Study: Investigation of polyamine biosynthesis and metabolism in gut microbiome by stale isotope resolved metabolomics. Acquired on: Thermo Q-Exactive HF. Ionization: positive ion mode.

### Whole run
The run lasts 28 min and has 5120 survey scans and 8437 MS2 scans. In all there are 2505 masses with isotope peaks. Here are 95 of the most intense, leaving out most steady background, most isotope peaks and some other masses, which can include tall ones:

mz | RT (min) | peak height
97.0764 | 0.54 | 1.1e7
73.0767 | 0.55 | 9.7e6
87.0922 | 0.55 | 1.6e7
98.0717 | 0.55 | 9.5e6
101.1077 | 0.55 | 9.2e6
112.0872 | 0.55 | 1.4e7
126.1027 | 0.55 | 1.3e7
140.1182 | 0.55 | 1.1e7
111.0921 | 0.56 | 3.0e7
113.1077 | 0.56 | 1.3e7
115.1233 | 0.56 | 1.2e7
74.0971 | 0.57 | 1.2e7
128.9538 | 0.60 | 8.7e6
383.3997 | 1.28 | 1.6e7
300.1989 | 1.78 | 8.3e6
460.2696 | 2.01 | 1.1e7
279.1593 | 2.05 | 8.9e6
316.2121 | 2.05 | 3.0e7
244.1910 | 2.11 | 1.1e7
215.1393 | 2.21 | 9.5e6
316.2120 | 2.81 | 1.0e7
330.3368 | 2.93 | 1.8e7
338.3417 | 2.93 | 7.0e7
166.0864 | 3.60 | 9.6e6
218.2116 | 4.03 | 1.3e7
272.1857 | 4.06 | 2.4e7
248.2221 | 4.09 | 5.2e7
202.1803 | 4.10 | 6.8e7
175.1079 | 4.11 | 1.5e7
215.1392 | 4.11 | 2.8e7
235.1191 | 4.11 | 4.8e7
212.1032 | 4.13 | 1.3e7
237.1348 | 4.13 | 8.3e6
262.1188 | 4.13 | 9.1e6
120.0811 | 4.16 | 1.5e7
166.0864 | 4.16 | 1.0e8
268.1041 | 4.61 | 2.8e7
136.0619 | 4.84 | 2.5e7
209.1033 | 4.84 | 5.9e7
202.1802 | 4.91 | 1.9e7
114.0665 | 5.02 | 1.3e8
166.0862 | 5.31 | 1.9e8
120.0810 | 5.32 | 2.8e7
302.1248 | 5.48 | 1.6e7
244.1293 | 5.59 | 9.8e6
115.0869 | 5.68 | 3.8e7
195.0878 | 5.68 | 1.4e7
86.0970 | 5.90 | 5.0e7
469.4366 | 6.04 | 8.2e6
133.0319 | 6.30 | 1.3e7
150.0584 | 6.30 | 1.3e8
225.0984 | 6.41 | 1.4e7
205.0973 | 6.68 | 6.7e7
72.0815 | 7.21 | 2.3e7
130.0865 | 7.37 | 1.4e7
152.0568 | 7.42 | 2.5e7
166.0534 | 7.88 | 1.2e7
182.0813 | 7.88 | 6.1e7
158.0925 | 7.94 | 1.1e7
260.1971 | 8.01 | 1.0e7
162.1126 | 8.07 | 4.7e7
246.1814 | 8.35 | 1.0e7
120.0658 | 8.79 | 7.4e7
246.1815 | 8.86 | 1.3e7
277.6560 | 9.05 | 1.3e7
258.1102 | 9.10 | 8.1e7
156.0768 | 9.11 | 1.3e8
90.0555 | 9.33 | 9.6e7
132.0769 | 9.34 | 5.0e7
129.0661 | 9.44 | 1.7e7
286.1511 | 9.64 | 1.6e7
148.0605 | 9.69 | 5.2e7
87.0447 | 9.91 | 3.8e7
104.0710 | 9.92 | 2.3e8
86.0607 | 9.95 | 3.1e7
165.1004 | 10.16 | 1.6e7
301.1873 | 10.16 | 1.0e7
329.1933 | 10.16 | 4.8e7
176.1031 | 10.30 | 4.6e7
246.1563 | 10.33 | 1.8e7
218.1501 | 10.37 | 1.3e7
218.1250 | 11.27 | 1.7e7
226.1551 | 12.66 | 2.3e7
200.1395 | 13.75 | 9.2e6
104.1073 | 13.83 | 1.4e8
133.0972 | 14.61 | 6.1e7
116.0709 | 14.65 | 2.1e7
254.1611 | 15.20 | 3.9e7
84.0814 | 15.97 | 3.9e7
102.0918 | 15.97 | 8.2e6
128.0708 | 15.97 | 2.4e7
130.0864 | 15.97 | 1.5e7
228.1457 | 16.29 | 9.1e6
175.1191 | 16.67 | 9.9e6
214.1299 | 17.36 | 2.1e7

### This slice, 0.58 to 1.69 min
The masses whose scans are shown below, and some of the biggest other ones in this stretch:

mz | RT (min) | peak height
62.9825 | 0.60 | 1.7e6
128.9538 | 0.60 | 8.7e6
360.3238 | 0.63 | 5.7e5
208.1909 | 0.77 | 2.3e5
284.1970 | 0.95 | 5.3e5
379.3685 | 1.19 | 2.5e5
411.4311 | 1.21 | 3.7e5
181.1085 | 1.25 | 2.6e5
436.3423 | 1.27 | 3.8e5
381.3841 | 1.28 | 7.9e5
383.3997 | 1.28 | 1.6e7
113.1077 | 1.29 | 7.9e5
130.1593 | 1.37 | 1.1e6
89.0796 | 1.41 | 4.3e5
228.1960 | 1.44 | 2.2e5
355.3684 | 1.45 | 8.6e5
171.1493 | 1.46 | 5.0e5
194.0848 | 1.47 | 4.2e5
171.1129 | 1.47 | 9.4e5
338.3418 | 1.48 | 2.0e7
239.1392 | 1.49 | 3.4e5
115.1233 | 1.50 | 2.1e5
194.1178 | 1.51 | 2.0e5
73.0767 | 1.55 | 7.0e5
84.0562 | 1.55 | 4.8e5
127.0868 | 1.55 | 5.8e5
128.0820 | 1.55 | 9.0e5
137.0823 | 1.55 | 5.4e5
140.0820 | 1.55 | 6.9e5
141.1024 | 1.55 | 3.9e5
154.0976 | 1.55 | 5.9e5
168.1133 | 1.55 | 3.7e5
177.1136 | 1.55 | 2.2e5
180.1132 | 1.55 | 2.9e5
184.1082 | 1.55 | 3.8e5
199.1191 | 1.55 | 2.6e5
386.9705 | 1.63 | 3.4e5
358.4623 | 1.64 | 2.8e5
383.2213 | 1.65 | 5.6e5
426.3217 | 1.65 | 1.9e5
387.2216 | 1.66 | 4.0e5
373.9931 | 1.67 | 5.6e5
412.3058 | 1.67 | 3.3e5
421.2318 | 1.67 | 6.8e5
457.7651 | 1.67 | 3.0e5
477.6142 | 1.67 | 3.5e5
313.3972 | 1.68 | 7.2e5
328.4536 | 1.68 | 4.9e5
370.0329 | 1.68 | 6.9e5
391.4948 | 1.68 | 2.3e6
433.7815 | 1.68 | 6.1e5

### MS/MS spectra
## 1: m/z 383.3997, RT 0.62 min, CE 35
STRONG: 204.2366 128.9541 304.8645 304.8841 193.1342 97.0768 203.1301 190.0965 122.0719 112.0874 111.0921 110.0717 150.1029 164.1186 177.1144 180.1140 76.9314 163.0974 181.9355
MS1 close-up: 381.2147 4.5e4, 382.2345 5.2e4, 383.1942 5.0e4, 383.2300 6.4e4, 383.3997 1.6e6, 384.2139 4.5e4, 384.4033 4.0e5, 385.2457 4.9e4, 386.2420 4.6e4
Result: Ion formula probably C24H51N2O+. Another ion of the same compound would help confirm this.

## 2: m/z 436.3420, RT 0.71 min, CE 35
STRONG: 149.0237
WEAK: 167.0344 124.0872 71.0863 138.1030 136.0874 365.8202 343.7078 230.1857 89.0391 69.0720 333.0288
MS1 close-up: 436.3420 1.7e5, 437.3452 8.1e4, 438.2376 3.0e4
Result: Composition C26H46NO4+; not identified further. Confidence 0.95. Likely class: Benzene and substituted derivatives. This scan alone may not settle the call.
Structure candidates for C26H42O4 [M+NH4]+, most likely first:
Dinonyl phthalate, CCCCCCCCCOC(=O)c1ccccc1C(=O)OCCCCCCCCC: 0.13
Octyl decyl phthalate, CCCCCCCCCCOC(=O)c1ccccc1C(=O)OCCCCCCCC: 0.05
2-octadecoxycarbonylbenzoic acid, CCCCCCCCCCCCCCCCCCOC(=O)c1ccccc1C(=O)O: 0.05
not listed: 0.77
Peak assignments:
71.0863 = C5H11+
89.0391 = C7H5+
149.0237 = C8H5O3+
167.0344 = C8H7O4+

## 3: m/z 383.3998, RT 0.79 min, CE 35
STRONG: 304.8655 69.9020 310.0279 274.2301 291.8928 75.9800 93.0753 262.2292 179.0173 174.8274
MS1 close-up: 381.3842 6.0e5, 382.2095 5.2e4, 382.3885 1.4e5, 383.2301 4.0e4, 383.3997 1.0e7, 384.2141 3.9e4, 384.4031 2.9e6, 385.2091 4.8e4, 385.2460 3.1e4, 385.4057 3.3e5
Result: Ion formula probably C24H51N2O+. Another ion of the same compound would help confirm this. Some main peaks are unassigned, so the spectrum may be mixed.

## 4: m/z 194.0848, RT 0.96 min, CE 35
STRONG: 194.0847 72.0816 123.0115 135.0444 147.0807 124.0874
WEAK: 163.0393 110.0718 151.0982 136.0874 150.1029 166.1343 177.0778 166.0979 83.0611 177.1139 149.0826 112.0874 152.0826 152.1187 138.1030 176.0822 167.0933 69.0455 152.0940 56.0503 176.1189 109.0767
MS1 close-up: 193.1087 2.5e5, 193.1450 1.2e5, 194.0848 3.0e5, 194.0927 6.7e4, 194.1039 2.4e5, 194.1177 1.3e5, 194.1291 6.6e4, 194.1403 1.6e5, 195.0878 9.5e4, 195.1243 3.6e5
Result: By mass alone: 72.0816 C4H10N+. The spectrum may be mixed.

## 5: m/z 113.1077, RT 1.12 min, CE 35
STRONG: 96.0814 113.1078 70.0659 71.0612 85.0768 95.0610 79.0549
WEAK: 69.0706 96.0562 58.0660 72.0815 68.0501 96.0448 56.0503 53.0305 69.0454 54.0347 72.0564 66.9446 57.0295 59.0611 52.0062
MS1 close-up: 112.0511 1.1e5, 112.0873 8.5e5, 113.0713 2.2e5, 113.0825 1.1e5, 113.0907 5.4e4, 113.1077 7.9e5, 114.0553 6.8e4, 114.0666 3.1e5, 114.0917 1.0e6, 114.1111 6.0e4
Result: C6H13N2+; most likely C6H12N2 as [M+H]+. No structure assigned. Confidence 0.88.
Peak assignments:
54.0347 = C3H4N+ loss of C3H9N
56.0503 = C3H6N+ loss of C3H7N
58.0660 = C3H8N+ loss of C3H5N
59.0611 = C2H7N2+ loss of C4H6
68.0501 = C4H6N+ loss of C2H7N
69.0454 = C3H5N2+ loss of C3H8
69.0706 = C5H9+ loss of CH4N2
70.0659 = C4H8N+ loss of C2H5N
71.0612 = C3H7N2+ loss of C3H6
72.0815 = C4H10N+ loss of C2H3N
85.0768 = C4H9N2+ loss of C2H4
96.0814 = C6H10N+ loss of NH3
113.1078 = C6H13N2+ (precursor)

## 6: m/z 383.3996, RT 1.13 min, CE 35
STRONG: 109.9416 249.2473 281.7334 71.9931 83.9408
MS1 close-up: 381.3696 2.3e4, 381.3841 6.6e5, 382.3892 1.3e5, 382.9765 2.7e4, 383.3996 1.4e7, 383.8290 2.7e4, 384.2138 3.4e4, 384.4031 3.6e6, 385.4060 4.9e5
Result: Ion formula probably C24H51N2O+. Another ion of the same compound would help confirm this. Some main peaks are unassigned, so the spectrum may be mixed.

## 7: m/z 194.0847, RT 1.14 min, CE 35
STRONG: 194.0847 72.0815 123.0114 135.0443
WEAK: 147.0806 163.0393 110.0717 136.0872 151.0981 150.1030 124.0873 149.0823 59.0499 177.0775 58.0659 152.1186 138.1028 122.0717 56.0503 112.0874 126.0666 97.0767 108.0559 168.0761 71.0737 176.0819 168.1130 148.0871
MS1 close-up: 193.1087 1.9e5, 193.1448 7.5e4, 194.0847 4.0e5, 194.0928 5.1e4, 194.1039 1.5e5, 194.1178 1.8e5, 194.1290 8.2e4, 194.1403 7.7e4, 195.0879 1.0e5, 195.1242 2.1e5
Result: By mass alone: 72.0815 C4H10N+, 59.0499 C3H7O+, 56.0503 C3H6N+. The spectrum may be mixed.

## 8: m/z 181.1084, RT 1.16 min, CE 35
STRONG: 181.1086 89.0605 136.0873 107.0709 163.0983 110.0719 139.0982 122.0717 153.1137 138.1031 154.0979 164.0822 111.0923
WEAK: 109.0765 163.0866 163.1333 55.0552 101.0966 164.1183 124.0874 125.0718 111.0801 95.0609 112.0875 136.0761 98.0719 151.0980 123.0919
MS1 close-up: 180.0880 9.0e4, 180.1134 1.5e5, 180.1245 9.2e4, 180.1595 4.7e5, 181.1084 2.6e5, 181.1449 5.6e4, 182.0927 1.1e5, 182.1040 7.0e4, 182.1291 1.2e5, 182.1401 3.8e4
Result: Ion formula probably C8H13N4O+. This scan alone may not settle the call. Confidence 0.82.
Peak assignments:
55.0552 = C4H7+ loss of C4H6N4O
95.0609 = C5H7N2+ loss of C3H6N2O
98.0719 = C4H8N3+ loss of C4H5NO
109.0765 = C6H9N2+ loss of C2H4N2O
110.0719 = C5H8N3+ loss of C3H5NO
111.0923 = C6H11N2+ loss of C2H2N2O
112.0875 = C5H10N3+ loss of C3H3NO
122.0717 = C6H8N3+ loss of C2H5NO
123.0919 = C7H11N2+ loss of CH2N2O
124.0874 = C6H10N3+ loss of C2H3NO
125.0718 = C6H9N2O+ loss of C2H4N2
136.0873 = C7H10N3+ loss of CH3NO
138.1031 = C7H12N3+ loss of HNCO
139.0982 = C6H11N4+ loss of C2H2O
151.0980 = C7H11N4+ loss of CH2O
153.1137 = C7H13N4+ loss of CO
154.0979 = C7H12N3O+ loss of HCN
163.0983 = C8H11N4+ loss of H2O
164.0822 = C8H10N3O+ loss of NH3
181.1086 = C8H13N4O+ (precursor)

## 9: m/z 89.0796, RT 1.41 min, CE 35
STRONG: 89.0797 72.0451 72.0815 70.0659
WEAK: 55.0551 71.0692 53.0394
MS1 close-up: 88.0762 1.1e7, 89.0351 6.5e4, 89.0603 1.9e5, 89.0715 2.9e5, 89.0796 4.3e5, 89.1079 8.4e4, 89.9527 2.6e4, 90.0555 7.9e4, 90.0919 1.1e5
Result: Unknown. The spectrum may be mixed.

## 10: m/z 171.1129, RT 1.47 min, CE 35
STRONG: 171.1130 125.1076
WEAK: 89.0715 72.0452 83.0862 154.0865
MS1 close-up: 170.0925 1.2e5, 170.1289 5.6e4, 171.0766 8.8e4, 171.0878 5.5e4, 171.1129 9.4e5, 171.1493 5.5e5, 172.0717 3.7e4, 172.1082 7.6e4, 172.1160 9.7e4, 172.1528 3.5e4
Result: Composition C8H15N2O2+; not identified further. Confidence 0.99.
Peak assignments:
72.0452 = C3H6NO+ loss of C5H9NO
83.0862 = C6H11+ loss of C2H4N2O2
89.0715 = C3H9N2O+ loss of C5H6O
125.1076 = C7H13N2+ loss of CH2O2
154.0865 = C8H12NO2+ loss of NH3
171.1130 = C8H15N2O2+ (precursor)

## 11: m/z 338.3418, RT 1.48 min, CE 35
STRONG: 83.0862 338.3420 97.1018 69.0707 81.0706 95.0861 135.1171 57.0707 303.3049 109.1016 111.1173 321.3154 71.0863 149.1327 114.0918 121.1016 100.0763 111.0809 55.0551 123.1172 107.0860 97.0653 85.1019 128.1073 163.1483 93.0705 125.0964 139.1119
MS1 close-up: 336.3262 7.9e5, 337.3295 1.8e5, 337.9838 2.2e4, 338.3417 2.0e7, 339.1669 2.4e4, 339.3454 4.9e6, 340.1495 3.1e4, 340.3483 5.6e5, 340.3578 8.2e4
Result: [M+H]+ of FA 22:1 amide, C22H43NO; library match, given at the level the spectrum supports. Double-bond position and branching are not determined.
Peak assignments:
55.0551 = C4H7+
57.0707 = C4H9+
69.0707 = C5H9+
71.0863 = C5H11+
81.0706 = C6H9+
83.0862 = C6H11+
85.1019 = C6H13+
93.0705 = C7H9+
95.0861 = C7H11+
97.0653 = C6H9O+
97.1018 = C7H13+
100.0763 = C5H10NO+
107.0860 = C8H11+
109.1016 = C8H13+
111.0809 = C7H11O+
111.1173 = C8H15+
114.0918 = C6H12NO+
121.1016 = C9H13+
123.1172 = C9H15+
125.0964 = C8H13O+
128.1073 = C7H14NO+
135.1171 = C10H15+
139.1119 = C9H15O+ loss of C13H29N
149.1327 = C11H17+
163.1483 = C12H19+
303.3049 = C22H39+ loss of H2O + NH3
321.3154 = C22H41O+ loss of NH3
338.3420 = C22H44NO+ (precursor)

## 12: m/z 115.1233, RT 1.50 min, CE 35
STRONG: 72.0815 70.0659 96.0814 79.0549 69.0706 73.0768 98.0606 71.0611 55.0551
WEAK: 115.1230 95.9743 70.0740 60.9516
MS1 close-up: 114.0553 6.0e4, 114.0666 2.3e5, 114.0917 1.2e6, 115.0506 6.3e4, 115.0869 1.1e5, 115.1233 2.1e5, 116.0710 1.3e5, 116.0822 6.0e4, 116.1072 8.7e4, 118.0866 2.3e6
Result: C6H15N2+; most likely C6H14N2 as [M+H]+. No structure assigned. Confidence 0.85. The spectrum may be mixed.
Peak assignments:
55.0551 = C4H7+ loss of C2H8N2
69.0706 = C5H9+ loss of CH6N2
70.0659 = C4H8N+ loss of C2H7N
71.0611 = C3H7N2+ loss of C3H8
72.0815 = C4H10N+ loss of C2H5N
73.0768 = C3H9N2+ loss of C3H6
115.1230 = C6H15N2+ (precursor)

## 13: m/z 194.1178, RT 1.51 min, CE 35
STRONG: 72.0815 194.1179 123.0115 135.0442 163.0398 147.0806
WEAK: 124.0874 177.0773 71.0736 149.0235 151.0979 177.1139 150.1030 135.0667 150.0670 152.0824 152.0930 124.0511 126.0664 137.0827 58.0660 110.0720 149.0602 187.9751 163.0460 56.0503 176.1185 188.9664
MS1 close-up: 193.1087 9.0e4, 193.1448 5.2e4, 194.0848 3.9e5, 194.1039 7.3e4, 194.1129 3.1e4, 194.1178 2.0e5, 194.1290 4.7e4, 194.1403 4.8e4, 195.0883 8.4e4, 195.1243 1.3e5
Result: C11H16NO2+; most likely C11H15NO2 as [M+H]+. No structure assigned. Confidence 0.80. The spectrum may be mixed.
Peak assignments:
56.0503 = C3H6N+ loss of C8H10O2
58.0660 = C3H8N+ loss of C8H8O2
72.0815 = C4H10N+ loss of C7H6O2
135.0442 = C8H7O2+ loss of C3H9N
147.0806 = C10H11O+ loss of CH5NO
149.0602 = C9H9O2+ loss of C2H7N
194.1179 = C11H16NO2+ (precursor)

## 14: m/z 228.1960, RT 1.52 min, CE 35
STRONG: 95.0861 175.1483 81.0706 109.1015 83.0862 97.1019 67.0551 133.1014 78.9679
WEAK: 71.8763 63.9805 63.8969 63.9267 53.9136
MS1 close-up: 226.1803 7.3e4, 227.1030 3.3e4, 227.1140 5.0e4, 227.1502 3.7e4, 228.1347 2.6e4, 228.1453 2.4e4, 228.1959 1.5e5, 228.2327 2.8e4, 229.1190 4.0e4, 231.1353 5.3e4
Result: Composition C13H26NO2+; not identified further. Confidence 1.00.
Peak assignments:
67.0551 = C5H7+ loss of C8H19NO2
81.0706 = C6H9+ loss of C7H17NO2
83.0862 = C6H11+ loss of C7H15NO2
95.0861 = C7H11+ loss of C6H15NO2
97.1019 = C7H13+ loss of C6H13NO2
109.1015 = C8H13+ loss of C5H13NO2
133.1014 = C10H13+
175.1483 = C13H19+ loss of 2 H2O + NH3

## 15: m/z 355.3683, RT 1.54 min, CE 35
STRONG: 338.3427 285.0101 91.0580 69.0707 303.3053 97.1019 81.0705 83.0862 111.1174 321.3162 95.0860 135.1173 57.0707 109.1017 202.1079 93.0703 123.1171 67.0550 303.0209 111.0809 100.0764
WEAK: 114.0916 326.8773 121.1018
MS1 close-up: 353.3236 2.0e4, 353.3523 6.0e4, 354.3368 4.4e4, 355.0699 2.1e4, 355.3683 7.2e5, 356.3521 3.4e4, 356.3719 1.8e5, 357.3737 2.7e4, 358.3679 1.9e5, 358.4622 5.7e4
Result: C22H47N2O+; most likely C22H43NO as [M+NH4]+. No structure assigned. Confidence 0.76.
Peak assignments:
57.0707 = C4H9+
67.0550 = C5H7+
69.0707 = C5H9+
81.0705 = C6H9+
83.0862 = C6H11+
93.0703 = C7H9+
95.0860 = C7H11+
97.1019 = C7H13+
100.0764 = C5H10NO+
109.1017 = C8H13+
111.0809 = C7H11O+
111.1174 = C8H15+
114.0916 = C6H12NO+
121.1018 = C9H13+
123.1171 = C9H15+
135.1173 = C10H15+
338.3427 = C22H44NO+ loss of NH3

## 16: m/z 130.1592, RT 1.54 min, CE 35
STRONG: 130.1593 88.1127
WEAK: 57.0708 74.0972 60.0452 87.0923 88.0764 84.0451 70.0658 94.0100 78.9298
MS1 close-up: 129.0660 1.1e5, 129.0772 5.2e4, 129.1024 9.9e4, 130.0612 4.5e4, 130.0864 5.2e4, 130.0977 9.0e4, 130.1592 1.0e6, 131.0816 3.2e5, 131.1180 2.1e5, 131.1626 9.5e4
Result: Composition C8H20N+; not identified further. Confidence 1.00.
Peak assignments:
57.0708 = C4H9+ loss of C4H11N
74.0972 = C4H12N+ loss of C4H8
88.1127 = C5H14N+ loss of C3H6
130.1593 = C8H20N+ (precursor)

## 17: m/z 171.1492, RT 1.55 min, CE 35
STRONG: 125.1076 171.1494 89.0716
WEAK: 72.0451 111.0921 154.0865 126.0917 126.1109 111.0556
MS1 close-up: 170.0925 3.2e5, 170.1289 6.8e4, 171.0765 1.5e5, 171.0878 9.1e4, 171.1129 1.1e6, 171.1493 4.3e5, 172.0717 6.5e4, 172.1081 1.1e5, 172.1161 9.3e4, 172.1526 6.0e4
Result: C9H19N2O+; most likely C9H18N2O as [M+H]+. No structure assigned. Confidence 0.78. The spectrum may be mixed.
Peak assignments:
72.0451 = C3H6NO+ loss of C6H13N
89.0716 = C3H9N2O+ loss of C6H10
111.0921 = C6H11N2+ loss of C3H8O
125.1076 = C7H13N2+ loss of C2H6O
126.0917 = C7H12NO+ loss of C2H7N
171.1494 = C9H19N2O+ (precursor)

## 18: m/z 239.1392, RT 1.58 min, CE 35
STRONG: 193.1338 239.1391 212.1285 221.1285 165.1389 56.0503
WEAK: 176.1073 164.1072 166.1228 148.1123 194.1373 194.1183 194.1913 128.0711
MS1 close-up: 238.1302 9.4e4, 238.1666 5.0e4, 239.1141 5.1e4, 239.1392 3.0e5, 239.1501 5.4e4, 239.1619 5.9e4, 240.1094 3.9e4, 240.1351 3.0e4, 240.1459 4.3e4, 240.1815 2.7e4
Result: Composition C12H19N2O3+; not identified further. Confidence 0.98. Likely class: Carboxylic acids and derivatives.
Peak assignments:
56.0503 = C3H6N+ loss of C9H13NO3
128.0711 = C6H10NO2+ loss of C6H9NO
148.1123 = C10H14N+ loss of C2H5NO3
164.1072 = C10H14NO+ loss of C2H5NO2
165.1389 = C10H17N2+ loss of C2H2O3
166.1228 = C10H16NO+ loss of C2H3NO2
176.1073 = C11H14NO+ loss of CH5NO2
193.1338 = C11H17N2O+ loss of CH2O2
194.1183 = C11H16NO2+ loss of CH3NO
212.1285 = C11H18NO3+ loss of HCN
221.1285 = C12H17N2O2+ loss of H2O
239.1391 = C12H19N2O3+ (precursor)

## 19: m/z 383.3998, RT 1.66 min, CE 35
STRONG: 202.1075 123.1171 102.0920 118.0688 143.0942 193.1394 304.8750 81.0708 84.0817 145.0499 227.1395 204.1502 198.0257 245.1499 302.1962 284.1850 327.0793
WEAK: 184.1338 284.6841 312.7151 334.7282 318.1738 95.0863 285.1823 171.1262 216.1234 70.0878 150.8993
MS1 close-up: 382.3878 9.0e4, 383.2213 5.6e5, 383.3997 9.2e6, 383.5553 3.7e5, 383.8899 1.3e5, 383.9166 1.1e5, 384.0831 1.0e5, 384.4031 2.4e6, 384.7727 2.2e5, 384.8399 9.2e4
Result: Ion formula probably C24H51N2O+. This scan alone may not settle the call. Some main peaks are unassigned, so the spectrum may be mixed.

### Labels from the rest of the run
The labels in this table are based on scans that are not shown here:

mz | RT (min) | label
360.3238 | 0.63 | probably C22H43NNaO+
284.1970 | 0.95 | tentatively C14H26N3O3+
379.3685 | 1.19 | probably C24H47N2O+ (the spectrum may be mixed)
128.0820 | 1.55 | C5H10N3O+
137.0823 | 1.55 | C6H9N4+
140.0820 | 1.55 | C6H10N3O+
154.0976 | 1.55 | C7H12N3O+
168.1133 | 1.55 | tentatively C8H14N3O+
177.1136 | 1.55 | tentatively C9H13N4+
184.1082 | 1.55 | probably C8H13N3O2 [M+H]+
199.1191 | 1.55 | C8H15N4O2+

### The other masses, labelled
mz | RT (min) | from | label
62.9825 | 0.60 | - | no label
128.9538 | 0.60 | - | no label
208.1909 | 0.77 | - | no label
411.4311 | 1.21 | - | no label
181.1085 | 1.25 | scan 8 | tentatively C8H13N4O+
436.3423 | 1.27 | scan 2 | probably C26H46NO4+
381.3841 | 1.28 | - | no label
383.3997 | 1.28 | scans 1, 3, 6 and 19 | tentatively C24H51N2O+
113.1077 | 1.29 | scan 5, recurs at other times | probably C6H12N2 [M+H]+ (perhaps background, or a peak's tail)
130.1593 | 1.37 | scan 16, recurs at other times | C8H20N+ (perhaps background, or a peak's tail)
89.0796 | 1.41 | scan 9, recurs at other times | no label (perhaps background, or a peak's tail)
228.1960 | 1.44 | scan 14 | C13H26NO2+
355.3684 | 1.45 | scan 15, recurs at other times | probably C22H43NO [M+NH4]+ (perhaps background, or a peak's tail)
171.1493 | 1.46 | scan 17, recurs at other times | probably C9H18N2O [M+H]+ (the spectrum may be mixed) (perhaps background, or a peak's tail)
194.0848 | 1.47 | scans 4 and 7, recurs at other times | no label (perhaps background, or a peak's tail)
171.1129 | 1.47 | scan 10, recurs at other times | C8H15N2O2+ (perhaps background, or a peak's tail)
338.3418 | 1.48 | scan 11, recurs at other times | putatively FA 22:1 amide, C22H43NO [M+H]+, usually a lab contaminant (perhaps background, or a peak's tail)
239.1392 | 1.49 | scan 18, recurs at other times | C12H19N2O3+ (perhaps background, or a peak's tail)
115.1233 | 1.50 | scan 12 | probably C6H14N2 [M+H]+ (the spectrum may be mixed)
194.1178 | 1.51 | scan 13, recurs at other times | probably C11H15NO2 [M+H]+ (the spectrum may be mixed) (perhaps background, or a peak's tail)
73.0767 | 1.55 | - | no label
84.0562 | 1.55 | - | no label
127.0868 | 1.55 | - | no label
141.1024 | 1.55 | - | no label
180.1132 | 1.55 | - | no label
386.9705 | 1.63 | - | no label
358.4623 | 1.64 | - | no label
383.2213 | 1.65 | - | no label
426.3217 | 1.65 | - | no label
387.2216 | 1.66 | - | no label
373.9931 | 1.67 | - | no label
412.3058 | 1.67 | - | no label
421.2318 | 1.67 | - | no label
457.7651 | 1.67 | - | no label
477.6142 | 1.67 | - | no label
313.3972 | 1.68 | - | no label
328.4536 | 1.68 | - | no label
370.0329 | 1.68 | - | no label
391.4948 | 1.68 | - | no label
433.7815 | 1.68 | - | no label